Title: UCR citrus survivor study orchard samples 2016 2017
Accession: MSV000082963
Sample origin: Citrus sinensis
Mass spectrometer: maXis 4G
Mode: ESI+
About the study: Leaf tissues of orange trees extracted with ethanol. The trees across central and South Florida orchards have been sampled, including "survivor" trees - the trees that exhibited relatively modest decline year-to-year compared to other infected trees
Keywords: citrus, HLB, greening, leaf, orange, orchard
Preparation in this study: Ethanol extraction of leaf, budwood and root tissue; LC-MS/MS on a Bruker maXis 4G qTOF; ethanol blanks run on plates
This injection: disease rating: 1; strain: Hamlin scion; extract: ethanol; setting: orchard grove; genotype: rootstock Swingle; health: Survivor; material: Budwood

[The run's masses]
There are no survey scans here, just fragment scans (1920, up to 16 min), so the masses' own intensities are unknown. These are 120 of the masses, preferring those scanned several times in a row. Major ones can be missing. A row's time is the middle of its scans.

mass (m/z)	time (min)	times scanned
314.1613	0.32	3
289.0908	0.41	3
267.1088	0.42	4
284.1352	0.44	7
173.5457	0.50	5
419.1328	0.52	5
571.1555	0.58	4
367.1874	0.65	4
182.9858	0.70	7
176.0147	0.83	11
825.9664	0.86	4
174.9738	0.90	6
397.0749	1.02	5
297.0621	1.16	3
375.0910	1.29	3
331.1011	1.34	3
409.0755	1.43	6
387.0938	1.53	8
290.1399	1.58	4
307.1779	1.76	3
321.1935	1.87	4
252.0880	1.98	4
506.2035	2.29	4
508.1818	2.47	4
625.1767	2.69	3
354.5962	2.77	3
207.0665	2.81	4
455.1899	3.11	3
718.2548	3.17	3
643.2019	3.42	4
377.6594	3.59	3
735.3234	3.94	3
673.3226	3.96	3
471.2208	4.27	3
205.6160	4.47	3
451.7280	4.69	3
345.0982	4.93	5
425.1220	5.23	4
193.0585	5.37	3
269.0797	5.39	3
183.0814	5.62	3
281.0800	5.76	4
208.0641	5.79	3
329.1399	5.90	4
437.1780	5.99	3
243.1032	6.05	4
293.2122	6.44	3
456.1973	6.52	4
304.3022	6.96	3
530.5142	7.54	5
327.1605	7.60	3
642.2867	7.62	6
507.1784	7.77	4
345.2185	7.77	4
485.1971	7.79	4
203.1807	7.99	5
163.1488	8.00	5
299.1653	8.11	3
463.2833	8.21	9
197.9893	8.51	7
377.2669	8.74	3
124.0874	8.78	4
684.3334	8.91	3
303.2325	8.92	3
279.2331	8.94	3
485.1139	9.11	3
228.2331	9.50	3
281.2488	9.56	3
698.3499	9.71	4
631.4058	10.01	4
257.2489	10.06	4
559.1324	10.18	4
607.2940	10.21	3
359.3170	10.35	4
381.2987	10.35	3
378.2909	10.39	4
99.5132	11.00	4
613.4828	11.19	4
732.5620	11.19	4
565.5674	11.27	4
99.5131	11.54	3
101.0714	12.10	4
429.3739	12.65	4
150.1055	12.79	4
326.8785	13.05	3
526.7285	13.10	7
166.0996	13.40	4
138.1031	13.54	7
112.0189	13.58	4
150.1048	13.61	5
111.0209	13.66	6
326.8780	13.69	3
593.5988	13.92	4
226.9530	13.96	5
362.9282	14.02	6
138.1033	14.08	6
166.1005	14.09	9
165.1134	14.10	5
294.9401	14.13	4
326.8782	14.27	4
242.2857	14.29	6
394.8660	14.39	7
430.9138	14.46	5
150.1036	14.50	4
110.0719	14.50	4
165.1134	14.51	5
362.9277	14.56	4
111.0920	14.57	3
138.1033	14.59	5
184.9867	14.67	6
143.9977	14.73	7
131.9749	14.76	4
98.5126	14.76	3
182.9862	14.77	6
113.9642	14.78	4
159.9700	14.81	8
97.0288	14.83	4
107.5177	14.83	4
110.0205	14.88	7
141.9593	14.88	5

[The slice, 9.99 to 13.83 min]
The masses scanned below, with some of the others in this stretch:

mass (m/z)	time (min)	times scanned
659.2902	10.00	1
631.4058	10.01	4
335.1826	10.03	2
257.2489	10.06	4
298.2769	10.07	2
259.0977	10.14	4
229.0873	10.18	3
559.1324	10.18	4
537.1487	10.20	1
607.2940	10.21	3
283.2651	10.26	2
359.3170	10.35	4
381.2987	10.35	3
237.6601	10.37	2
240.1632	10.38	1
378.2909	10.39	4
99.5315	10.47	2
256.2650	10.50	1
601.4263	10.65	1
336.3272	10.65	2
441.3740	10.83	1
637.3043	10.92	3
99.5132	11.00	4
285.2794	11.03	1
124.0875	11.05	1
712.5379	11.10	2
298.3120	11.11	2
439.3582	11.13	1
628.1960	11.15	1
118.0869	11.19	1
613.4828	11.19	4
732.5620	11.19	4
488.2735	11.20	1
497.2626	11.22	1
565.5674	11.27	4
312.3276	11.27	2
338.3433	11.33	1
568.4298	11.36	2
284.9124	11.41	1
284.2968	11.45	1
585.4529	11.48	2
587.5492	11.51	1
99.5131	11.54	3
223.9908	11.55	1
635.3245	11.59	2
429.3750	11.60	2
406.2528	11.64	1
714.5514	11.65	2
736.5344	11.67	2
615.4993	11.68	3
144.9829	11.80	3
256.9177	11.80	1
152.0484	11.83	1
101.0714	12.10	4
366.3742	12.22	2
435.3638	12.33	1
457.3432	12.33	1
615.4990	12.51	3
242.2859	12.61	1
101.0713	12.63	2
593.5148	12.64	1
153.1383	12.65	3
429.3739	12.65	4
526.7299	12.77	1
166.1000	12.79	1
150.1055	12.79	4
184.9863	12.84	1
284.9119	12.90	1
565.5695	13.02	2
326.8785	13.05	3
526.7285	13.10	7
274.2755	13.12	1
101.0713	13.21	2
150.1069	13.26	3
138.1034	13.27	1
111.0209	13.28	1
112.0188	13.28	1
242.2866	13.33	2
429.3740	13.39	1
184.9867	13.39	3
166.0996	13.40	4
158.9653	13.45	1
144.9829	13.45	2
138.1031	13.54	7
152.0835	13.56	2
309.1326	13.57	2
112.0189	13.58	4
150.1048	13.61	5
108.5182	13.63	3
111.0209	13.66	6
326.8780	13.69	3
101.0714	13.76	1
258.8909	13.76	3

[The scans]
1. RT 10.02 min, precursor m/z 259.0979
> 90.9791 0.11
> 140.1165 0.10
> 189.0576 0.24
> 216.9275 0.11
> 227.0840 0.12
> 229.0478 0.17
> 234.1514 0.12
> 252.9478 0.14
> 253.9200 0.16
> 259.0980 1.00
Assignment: The ion is C15H15O4+. A better scan would help confirm this. Some main peaks are unassigned, so the spectrum may be mixed.

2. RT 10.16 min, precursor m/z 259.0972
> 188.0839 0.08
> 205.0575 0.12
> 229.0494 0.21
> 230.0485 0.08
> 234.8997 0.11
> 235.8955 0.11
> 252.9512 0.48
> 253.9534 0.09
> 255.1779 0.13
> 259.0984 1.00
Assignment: Best ion formula, uncertain: C15H15O4+. A better scan would help confirm this.

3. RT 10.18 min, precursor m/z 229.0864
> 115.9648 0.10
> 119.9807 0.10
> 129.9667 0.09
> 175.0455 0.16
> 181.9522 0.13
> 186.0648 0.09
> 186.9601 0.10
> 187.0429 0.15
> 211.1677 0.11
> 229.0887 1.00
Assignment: The ion is C14H13O3+. A better scan would help confirm this.

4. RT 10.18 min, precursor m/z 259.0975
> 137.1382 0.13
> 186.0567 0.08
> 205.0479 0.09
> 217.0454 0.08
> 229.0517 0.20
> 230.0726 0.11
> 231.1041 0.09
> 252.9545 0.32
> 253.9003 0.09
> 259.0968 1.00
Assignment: The ion is C15H15O4+. A better scan would help confirm this.

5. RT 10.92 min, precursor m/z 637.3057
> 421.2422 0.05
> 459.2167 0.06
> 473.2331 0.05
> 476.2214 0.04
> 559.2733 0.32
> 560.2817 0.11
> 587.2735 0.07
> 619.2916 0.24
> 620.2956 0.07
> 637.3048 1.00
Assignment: Best ion formula, uncertain: C37H41N4O6+. Class: Tetrapyrroles and derivatives.
Fragment ions: 637.3048 C37H41N4O6+ precursor | 619.2916 C37H39N4O5+ | 587.2735 C36H35N4O4+ | 559.2733 C35H35N4O3+

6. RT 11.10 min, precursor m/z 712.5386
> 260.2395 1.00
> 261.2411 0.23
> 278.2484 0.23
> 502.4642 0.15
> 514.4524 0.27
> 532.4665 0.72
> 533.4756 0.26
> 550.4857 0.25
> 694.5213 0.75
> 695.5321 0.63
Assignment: Probably HexCer 34:3;O3, C40H73NO9, as [M+H]+.
Fragment ions: 694.5213 C40H72NO8+ | 550.4857 C34H64NO4+ | 514.4524 C30H60NO5+ | 502.4642 C33H60NO2+ | 278.2484 C18H32NO+ | 260.2395 C18H30N+

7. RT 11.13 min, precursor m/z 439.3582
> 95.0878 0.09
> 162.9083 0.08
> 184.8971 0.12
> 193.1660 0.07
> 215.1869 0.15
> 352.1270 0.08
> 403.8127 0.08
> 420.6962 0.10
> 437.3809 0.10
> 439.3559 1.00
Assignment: Best ion formula, uncertain: C30H47O2+. A better scan would help confirm this.

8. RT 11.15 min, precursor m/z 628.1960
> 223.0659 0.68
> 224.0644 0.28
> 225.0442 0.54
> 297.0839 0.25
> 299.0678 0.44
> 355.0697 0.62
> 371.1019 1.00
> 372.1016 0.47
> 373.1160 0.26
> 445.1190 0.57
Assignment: Likely siloxane background ion. A better scan would help confirm this.

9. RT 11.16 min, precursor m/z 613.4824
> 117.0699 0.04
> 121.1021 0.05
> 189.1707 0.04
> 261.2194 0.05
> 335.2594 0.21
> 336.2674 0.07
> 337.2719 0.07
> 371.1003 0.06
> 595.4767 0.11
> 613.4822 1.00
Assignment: Likely formula C39H64O5 ([M+H]+, ion C39H65O5+).
Fragment ions: 613.4822 C39H65O5+ precursor | 595.4767 C39H63O4+ | 337.2719 C21H37O3+ | 335.2594 C21H35O3+ | 121.1021 C9H13+ | 117.0699 C9H9+

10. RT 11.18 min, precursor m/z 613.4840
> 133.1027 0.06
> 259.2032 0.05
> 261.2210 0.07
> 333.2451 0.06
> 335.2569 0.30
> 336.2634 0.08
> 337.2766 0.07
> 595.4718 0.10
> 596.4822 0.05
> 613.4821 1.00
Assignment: Likely formula C39H64O5 ([M+H]+, ion C39H65O5+). Class: Glycerolipids.
Fragment ions: 613.4821 C39H65O5+ precursor | 595.4718 C39H63O4+ | 337.2766 C21H37O3+ | 335.2569 C21H35O3+ | 333.2451 C21H33O3+ | 261.2210 C18H29O+ | 133.1027 C10H13+

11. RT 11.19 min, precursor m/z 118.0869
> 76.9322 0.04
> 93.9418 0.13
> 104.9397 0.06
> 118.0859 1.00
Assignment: Best ion formula, uncertain: C5H12NO2+.

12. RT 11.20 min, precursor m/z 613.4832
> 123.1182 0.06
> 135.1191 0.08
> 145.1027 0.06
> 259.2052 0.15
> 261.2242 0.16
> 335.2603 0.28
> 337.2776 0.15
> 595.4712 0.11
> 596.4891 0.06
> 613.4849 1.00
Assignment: Best ion formula, uncertain: C39H65O5+.
Fragment ions: 613.4849 C39H65O5+ precursor | 595.4712 C39H63O4+ | 337.2776 C21H37O3+ | 335.2603 C21H35O3+ | 261.2242 C18H29O+ | 259.2052 C18H27O+ | 145.1027 C11H13+ | 123.1182 C9H15+

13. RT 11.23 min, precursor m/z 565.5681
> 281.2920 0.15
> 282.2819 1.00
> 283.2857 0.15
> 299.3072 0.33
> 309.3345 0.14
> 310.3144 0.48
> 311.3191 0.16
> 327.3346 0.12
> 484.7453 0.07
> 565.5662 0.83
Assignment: Tentatively N-[2-(hexadecanoylamino)ethyl]octadecanamide, CCCCCCCCCCCCCCCCCC(=O)NCCNC(=O)CCCCCCCCCCCCCCC or a related isomer (C36H72N2O2, [M+H]+). Class: Fatty Acyls.
Structure candidates for C36H72N2O2 [M+H]+, most likely first: 0.43 N-[2-(hexadecanoylamino)ethyl]octadecanamide, CCCCCCCCCCCCCCCCCC(=O)NCCNC(=O)CCCCCCCCCCCCCCC | 0.57 none of these
Fragment ions: 565.5662 C36H73N2O2+ precursor | 310.3144 C20H40NO+ | 299.3072 C18H39N2O+ | 282.2819 C18H36NO+

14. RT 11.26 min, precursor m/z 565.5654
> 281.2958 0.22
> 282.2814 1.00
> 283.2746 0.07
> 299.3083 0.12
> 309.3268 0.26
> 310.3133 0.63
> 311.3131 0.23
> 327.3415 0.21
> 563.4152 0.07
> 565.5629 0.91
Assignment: Tentatively N-[2-(hexadecanoylamino)ethyl]octadecanamide, CCCCCCCCCCCCCCCCCC(=O)NCCNC(=O)CCCCCCCCCCCCCCC or a related isomer (C36H72N2O2, [M+H]+).
Structure candidates for C36H72N2O2 [M+H]+, most likely first: 0.43 N-[2-(hexadecanoylamino)ethyl]octadecanamide, CCCCCCCCCCCCCCCCCC(=O)NCCNC(=O)CCCCCCCCCCCCCCC | 0.57 none of these
Fragment ions: 565.5629 C36H73N2O2+ precursor | 327.3415 C20H43N2O+ | 310.3133 C20H40NO+ | 309.3268 C20H41N2+ | 299.3083 C18H39N2O+ | 283.2746 C17H35N2O+ | 282.2814 C18H36NO+ | 281.2958 C18H37N2+

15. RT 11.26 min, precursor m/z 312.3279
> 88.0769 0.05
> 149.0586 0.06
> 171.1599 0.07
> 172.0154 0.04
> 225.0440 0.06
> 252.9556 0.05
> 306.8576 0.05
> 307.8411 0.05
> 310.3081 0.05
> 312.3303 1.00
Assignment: Best ion formula, uncertain: C20H42NO+. A better scan would help confirm this.

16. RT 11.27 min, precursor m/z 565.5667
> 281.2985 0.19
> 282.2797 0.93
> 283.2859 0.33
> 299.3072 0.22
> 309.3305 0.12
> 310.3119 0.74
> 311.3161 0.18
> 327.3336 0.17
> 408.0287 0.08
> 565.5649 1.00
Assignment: Likely N-[2-(hexadecanoylamino)ethyl]octadecanamide, CCCCCCCCCCCCCCCCCC(=O)NCCNC(=O)CCCCCCCCCCCCCCC or a close isomer (C36H72N2O2, [M+H]+). Class: Fatty Acyls. A better scan would help confirm this.
Fragment ions: 310.3119 C20H40NO+ | 309.3305 C20H41N2+ | 299.3072 C18H39N2O+ | 282.2797 C18H36NO+ | 281.2985 C18H37N2+

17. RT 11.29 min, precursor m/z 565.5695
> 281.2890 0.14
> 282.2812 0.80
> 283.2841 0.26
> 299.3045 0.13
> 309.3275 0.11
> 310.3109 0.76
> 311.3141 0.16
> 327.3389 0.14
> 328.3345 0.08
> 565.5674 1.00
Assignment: Best ion formula, uncertain: C36H73N2O2+.
Structure candidates for C36H72N2O2 [M+H]+, most likely first: 0.18 N-[2-(hexadecanoylamino)ethyl]octadecanamide, CCCCCCCCCCCCCCCCCC(=O)NCCNC(=O)CCCCCCCCCCCCCCC | 0.07 N-[4-(hexadecanoylamino)butyl]hexadecanamide, CCCCCCCCCCCCCCCC(=O)NCCCCNC(=O)CCCCCCCCCCCCCCC | 0.75 none of these
Fragment ions: 565.5674 C36H73N2O2+ precursor | 327.3389 C20H43N2O+ | 310.3109 C20H40NO+ | 309.3275 C20H41N2+ | 299.3045 C18H39N2O+ | 282.2812 C18H36NO+

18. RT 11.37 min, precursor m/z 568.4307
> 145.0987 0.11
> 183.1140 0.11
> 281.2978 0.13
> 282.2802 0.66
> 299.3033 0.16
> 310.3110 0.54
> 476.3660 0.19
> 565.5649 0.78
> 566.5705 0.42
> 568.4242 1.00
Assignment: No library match. Formula: undetermined.

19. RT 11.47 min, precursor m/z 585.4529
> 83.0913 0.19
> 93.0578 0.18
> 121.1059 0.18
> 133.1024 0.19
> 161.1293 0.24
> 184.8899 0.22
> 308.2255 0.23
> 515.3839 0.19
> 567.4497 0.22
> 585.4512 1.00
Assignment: Best ion formula, uncertain: C37H61O5+. A better scan would help confirm this. Some main peaks are unassigned, so the spectrum may be mixed.

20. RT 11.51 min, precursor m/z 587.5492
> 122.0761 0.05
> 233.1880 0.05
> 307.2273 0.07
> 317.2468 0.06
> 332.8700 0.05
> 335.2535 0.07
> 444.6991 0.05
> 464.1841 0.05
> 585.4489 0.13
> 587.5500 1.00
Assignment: The ion is C36H72N2NaO2+. Another ion of the same compound would help confirm this.

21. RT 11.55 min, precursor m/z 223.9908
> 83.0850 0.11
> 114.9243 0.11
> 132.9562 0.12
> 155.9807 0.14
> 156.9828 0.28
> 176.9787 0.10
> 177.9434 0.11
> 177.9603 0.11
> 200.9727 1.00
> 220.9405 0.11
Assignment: Likely inorganic or metal-containing ion.

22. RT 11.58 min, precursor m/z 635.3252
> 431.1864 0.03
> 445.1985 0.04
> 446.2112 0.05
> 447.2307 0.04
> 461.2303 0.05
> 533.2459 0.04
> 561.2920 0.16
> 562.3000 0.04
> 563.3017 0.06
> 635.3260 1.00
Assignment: Best ion formula, uncertain: C35H48NaO9+. A better scan would help confirm this.
Fragment ions: 635.3260 C35H48NaO9+ precursor | 561.2920 C34H41O7+ | 447.2307 C32H31O2+ | 445.1985 C26H30NaO5+ | 431.1864 C25H28NaO5+

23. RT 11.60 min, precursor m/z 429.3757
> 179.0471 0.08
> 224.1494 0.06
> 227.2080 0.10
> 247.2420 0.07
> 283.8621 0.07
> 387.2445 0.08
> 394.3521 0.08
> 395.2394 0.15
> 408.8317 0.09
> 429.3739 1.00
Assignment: Best ion formula, uncertain: C29H49O2+. A better scan would help confirm this.

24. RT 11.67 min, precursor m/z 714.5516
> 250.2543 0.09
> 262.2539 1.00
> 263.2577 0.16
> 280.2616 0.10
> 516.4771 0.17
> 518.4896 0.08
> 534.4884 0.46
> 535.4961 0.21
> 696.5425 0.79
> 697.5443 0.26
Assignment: Tentatively the lipid HexCer 34:2;O3 (C40H75NO9, [M+H]+).
Fragment ions: 696.5425 C40H74NO8+ | 534.4884 C34H64NO3+ | 516.4771 C34H62NO2+ | 262.2539 C18H32N+ | 250.2543 C17H32N+

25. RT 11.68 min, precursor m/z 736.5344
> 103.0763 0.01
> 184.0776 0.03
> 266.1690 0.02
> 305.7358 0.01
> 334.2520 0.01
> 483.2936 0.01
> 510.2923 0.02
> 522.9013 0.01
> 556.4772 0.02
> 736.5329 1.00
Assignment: Appears at about the same time as scan 24, and the two masses fit one molecule, C40H75NO9, as [M+H]+ there and [M+Na]+ here. The ion is then C40H75NNaO9+.

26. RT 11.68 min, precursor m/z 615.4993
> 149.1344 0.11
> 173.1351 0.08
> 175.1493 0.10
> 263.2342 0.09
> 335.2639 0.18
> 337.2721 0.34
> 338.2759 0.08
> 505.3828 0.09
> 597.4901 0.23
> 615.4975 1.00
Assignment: Likely formula C39H66O5 ([M+H]+, ion C39H67O5+).

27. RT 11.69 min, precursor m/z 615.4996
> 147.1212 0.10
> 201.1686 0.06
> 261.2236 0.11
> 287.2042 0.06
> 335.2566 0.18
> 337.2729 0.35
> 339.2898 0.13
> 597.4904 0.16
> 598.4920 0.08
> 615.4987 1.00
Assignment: Likely formula C39H66O5 ([M+H]+, ion C39H67O5+).
Fragment ions: 615.4987 C39H67O5+ precursor | 597.4904 C39H65O4+ | 339.2898 C21H39O3+ | 337.2729 C21H37O3+ | 335.2566 C21H35O3+ | 287.2042 C19H27O2+ | 261.2236 C18H29O+

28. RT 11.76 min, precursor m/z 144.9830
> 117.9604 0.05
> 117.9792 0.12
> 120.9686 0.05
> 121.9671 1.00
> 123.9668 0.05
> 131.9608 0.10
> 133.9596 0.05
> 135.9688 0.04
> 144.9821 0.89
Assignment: Best ion formula, uncertain: C2H7ClO3P+. A better scan would help confirm this. Some main peaks are unassigned, so the spectrum may be mixed.

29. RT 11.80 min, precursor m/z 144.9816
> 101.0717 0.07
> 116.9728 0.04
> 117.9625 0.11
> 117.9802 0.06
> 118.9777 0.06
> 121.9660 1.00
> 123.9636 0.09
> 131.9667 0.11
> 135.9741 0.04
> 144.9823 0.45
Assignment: Likely inorganic or metal-containing ion.

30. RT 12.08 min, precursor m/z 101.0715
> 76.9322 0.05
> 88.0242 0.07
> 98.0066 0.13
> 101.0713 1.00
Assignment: Likely formula C4H8N2O ([M+H]+, ion C4H9N2O+).

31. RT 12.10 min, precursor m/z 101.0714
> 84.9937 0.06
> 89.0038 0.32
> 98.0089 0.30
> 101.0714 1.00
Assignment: Best ion formula, uncertain: C4H9N2O+.

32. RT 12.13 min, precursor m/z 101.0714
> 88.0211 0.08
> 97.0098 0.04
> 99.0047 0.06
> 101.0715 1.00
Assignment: Best ion formula, uncertain: C4H9N2O+.

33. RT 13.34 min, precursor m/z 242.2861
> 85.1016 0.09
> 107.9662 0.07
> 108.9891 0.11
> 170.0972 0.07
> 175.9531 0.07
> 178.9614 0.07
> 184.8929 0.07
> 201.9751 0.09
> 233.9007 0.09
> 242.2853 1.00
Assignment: Best ion formula, uncertain: C16H36N+. A better scan would help confirm this.

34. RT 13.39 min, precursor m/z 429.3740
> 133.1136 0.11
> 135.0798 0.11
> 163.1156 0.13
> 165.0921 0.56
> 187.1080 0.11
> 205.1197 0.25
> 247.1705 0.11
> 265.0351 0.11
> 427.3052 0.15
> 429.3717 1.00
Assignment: Best ion formula, uncertain: C29H49O2+.

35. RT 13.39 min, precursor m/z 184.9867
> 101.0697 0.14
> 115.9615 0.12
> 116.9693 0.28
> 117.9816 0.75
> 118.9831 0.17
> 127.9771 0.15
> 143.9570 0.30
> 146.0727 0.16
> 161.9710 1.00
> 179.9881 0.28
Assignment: Likely inorganic or metal-containing ion. A better scan would help confirm this.

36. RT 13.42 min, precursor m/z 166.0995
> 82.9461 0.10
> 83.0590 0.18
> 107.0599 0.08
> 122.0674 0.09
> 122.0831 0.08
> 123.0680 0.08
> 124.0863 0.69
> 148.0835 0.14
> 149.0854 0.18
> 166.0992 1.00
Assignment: Best ion formula, uncertain: C8H12N3O+. A better scan would help confirm this.

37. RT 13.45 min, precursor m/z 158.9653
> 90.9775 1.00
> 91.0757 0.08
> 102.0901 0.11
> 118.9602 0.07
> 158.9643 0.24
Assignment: Likely salt cluster ion. A better scan would help confirm this.

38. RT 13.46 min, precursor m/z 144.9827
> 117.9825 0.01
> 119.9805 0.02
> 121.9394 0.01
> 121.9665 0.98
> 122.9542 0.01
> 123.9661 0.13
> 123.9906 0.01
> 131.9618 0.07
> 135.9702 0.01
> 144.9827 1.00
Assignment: Likely inorganic or metal-containing ion.

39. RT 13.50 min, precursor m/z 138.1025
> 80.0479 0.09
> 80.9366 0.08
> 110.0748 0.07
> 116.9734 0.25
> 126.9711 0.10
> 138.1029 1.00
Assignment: Best ion formula, uncertain: C7H12N3+.

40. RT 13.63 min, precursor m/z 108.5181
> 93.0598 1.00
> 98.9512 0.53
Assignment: Likely inorganic or metal-containing ion. A better scan would help confirm this.

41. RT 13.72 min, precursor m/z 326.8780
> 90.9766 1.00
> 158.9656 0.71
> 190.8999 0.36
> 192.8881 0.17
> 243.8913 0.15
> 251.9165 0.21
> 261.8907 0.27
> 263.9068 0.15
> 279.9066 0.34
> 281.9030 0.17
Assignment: Likely inorganic or metal-containing ion. A better scan would help confirm this.

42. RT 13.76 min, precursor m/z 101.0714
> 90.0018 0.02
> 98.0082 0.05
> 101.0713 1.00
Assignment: Likely formula C4H8N2O ([M+H]+, ion C4H9N2O+).

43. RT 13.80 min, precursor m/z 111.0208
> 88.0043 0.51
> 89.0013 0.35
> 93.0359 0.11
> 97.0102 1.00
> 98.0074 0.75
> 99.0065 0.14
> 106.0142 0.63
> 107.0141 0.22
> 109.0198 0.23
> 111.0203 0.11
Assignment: Best ion formula, uncertain: C2H8O3P+. A better scan would help confirm this.

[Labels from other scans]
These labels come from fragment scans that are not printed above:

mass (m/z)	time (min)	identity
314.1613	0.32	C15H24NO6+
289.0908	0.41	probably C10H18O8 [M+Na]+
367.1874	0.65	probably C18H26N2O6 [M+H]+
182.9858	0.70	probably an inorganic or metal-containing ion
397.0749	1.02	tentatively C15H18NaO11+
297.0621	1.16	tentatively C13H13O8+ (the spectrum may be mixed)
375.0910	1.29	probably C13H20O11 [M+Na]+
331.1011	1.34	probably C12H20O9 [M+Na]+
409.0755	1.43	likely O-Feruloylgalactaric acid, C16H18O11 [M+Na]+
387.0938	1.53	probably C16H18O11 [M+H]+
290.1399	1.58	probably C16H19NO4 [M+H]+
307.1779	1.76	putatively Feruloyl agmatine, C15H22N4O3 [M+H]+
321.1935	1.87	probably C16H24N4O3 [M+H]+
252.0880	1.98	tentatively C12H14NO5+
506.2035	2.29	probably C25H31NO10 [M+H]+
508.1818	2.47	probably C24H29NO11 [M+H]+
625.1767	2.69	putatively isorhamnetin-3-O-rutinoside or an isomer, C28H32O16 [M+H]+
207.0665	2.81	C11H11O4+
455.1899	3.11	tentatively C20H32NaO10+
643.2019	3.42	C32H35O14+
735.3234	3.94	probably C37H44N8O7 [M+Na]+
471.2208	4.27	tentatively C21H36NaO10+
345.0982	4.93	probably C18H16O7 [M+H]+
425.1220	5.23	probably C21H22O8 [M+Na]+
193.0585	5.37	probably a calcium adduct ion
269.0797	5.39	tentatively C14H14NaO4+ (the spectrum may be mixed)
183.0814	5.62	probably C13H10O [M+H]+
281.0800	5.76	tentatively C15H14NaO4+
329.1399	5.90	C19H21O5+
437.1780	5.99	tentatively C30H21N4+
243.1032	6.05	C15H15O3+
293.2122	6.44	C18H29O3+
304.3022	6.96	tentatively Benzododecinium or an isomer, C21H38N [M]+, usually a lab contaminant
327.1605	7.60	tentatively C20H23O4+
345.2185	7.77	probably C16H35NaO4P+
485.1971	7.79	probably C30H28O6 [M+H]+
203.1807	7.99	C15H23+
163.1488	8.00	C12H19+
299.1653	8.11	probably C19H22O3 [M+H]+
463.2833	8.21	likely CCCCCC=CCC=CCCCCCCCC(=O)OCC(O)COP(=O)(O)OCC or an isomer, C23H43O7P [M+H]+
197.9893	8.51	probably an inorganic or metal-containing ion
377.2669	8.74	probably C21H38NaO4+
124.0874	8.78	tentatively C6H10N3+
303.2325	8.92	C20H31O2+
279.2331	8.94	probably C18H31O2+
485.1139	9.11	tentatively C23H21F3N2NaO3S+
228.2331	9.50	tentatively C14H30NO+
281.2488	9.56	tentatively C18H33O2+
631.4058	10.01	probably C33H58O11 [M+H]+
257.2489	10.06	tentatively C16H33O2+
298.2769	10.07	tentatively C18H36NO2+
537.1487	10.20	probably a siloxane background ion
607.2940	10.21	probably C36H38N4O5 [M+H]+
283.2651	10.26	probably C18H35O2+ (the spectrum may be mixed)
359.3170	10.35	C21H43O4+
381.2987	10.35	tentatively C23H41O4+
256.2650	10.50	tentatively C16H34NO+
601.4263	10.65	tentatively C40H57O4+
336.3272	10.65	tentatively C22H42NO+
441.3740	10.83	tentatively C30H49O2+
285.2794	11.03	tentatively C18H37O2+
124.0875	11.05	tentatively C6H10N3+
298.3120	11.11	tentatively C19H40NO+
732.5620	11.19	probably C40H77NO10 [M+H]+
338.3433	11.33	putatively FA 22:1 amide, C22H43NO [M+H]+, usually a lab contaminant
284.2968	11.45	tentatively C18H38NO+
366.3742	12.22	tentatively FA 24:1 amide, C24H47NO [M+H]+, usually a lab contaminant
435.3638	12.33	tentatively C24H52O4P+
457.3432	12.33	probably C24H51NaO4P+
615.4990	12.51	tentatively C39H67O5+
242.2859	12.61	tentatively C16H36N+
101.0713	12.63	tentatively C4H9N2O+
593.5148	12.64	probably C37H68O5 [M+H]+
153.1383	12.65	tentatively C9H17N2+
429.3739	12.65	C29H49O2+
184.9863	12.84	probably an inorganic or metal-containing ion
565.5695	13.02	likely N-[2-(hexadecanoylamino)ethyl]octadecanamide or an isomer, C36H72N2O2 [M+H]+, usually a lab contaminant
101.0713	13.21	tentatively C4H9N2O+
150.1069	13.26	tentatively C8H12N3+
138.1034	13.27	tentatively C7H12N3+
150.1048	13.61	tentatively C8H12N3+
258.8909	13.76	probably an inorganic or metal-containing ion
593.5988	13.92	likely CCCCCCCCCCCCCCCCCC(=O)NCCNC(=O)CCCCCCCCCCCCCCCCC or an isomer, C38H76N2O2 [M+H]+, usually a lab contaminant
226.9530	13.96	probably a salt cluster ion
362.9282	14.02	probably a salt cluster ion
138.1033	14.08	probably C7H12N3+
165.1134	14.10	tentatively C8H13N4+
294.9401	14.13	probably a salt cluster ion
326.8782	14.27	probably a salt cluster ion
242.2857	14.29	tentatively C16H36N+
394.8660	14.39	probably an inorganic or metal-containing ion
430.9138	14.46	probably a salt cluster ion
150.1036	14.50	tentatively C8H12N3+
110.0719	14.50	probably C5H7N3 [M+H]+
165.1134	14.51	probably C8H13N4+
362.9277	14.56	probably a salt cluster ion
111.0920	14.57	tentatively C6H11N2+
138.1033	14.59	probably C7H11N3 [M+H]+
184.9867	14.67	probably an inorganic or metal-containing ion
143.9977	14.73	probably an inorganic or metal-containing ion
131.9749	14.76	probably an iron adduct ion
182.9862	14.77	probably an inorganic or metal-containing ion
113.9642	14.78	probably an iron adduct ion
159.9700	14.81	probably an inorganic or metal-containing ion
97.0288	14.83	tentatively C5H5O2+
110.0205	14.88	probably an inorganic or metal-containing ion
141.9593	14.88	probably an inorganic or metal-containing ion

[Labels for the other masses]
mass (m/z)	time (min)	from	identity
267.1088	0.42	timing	probably [M+H]+ of the molecule that gives 289.0908 (C10H18O8)
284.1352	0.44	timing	probably [M+NH4]+ of the molecule that gives 289.0908 (C10H18O8)
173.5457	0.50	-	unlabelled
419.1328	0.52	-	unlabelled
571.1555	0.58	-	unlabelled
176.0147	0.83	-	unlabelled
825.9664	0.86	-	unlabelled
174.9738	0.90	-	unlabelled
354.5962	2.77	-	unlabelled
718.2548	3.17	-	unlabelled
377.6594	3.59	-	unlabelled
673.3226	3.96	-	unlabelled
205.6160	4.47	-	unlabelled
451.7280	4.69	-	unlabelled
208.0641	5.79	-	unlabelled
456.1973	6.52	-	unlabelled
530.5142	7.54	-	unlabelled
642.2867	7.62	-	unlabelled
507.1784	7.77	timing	probably [M+Na]+ of the molecule that gives 485.1971 (C30H28O6)
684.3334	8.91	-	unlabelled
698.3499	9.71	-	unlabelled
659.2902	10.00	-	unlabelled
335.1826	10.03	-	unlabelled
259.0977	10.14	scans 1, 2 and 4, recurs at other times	probably C15H15O4+ (the spectrum may be mixed) (perhaps background, or a peak's tail)
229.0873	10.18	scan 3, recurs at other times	probably C14H13O3+ (perhaps background, or a peak's tail)
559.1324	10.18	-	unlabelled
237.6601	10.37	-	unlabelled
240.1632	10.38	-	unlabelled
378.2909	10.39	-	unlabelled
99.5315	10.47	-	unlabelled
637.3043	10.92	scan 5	tentatively C37H41N4O6+
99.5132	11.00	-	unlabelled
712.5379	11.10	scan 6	likely HexCer 34:3;O3, C40H73NO9 [M+H]+
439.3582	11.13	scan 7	tentatively C30H47O2+
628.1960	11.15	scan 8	probably a siloxane background ion
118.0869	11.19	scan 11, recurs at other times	tentatively C5H12NO2+ (perhaps background, or a peak's tail)
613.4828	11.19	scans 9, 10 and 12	probably C39H64O5 [M+H]+
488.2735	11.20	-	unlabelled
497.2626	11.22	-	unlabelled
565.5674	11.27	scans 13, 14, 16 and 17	likely N-[2-(hexadecanoylamino)ethyl]octadecanamide or an isomer, C36H72N2O2 [M+H]+, usually a lab contaminant
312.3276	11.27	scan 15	tentatively C20H42NO+
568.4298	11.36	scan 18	unlabelled
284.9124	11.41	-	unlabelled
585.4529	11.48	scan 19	tentatively C37H61O5+ (the spectrum may be mixed)
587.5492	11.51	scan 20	probably C36H72N2NaO2+
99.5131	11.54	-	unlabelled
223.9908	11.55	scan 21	probably an inorganic or metal-containing ion
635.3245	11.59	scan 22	tentatively C35H48NaO9+
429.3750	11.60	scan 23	tentatively C29H49O2+
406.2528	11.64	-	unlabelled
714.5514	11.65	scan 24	tentatively HexCer 34:2;O3, C40H75NO9 [M+H]+
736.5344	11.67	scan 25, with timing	probably [M+Na]+ of the molecule that gives 714.5514 (tentatively HexCer 34:2;O3)
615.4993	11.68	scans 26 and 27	probably C39H66O5 [M+H]+
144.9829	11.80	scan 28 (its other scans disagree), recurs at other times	tentatively C2H7ClO3P+ (the spectrum may be mixed) (perhaps background, or a peak's tail)
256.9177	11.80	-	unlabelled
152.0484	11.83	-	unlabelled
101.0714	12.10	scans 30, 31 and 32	probably C4H8N2O [M+H]+
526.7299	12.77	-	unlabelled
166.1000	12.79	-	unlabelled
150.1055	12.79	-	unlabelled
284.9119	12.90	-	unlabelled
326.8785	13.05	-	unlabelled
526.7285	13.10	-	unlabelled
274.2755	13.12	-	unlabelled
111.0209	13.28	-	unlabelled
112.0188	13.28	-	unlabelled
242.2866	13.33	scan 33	tentatively C16H36N+
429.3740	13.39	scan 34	tentatively C29H49O2+
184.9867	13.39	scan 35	probably an inorganic or metal-containing ion
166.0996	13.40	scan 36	tentatively C8H12N3O+
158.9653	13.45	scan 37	probably a salt cluster ion
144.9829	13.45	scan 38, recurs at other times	probably an inorganic or metal-containing ion (perhaps background, or a peak's tail)
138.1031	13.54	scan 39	tentatively C7H12N3+
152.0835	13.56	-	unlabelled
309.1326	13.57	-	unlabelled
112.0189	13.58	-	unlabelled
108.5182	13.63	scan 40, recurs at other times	probably an inorganic or metal-containing ion (perhaps background, or a peak's tail)
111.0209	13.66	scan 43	tentatively C2H8O3P+
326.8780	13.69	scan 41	probably an inorganic or metal-containing ion
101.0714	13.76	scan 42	probably C4H8N2O [M+H]+
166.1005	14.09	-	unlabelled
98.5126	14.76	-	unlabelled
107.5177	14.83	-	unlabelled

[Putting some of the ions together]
- At 0.41 min, 3 masses probably come from one molecule, C10H18O8: 289.0908 [M+Na]+, 267.1088 [M+H]+ and 284.1352 [M+NH4]+.
- At 7.79 min, 2 masses probably come from one molecule, C30H28O6: 485.1971 [M+H]+ and 507.1784 [M+Na]+.
- At 11.65 min, 2 masses probably come from one molecule, tentatively HexCer 34:2;O3 (C40H75NO9): 714.5514 [M+H]+ and 736.5344 [M+Na]+.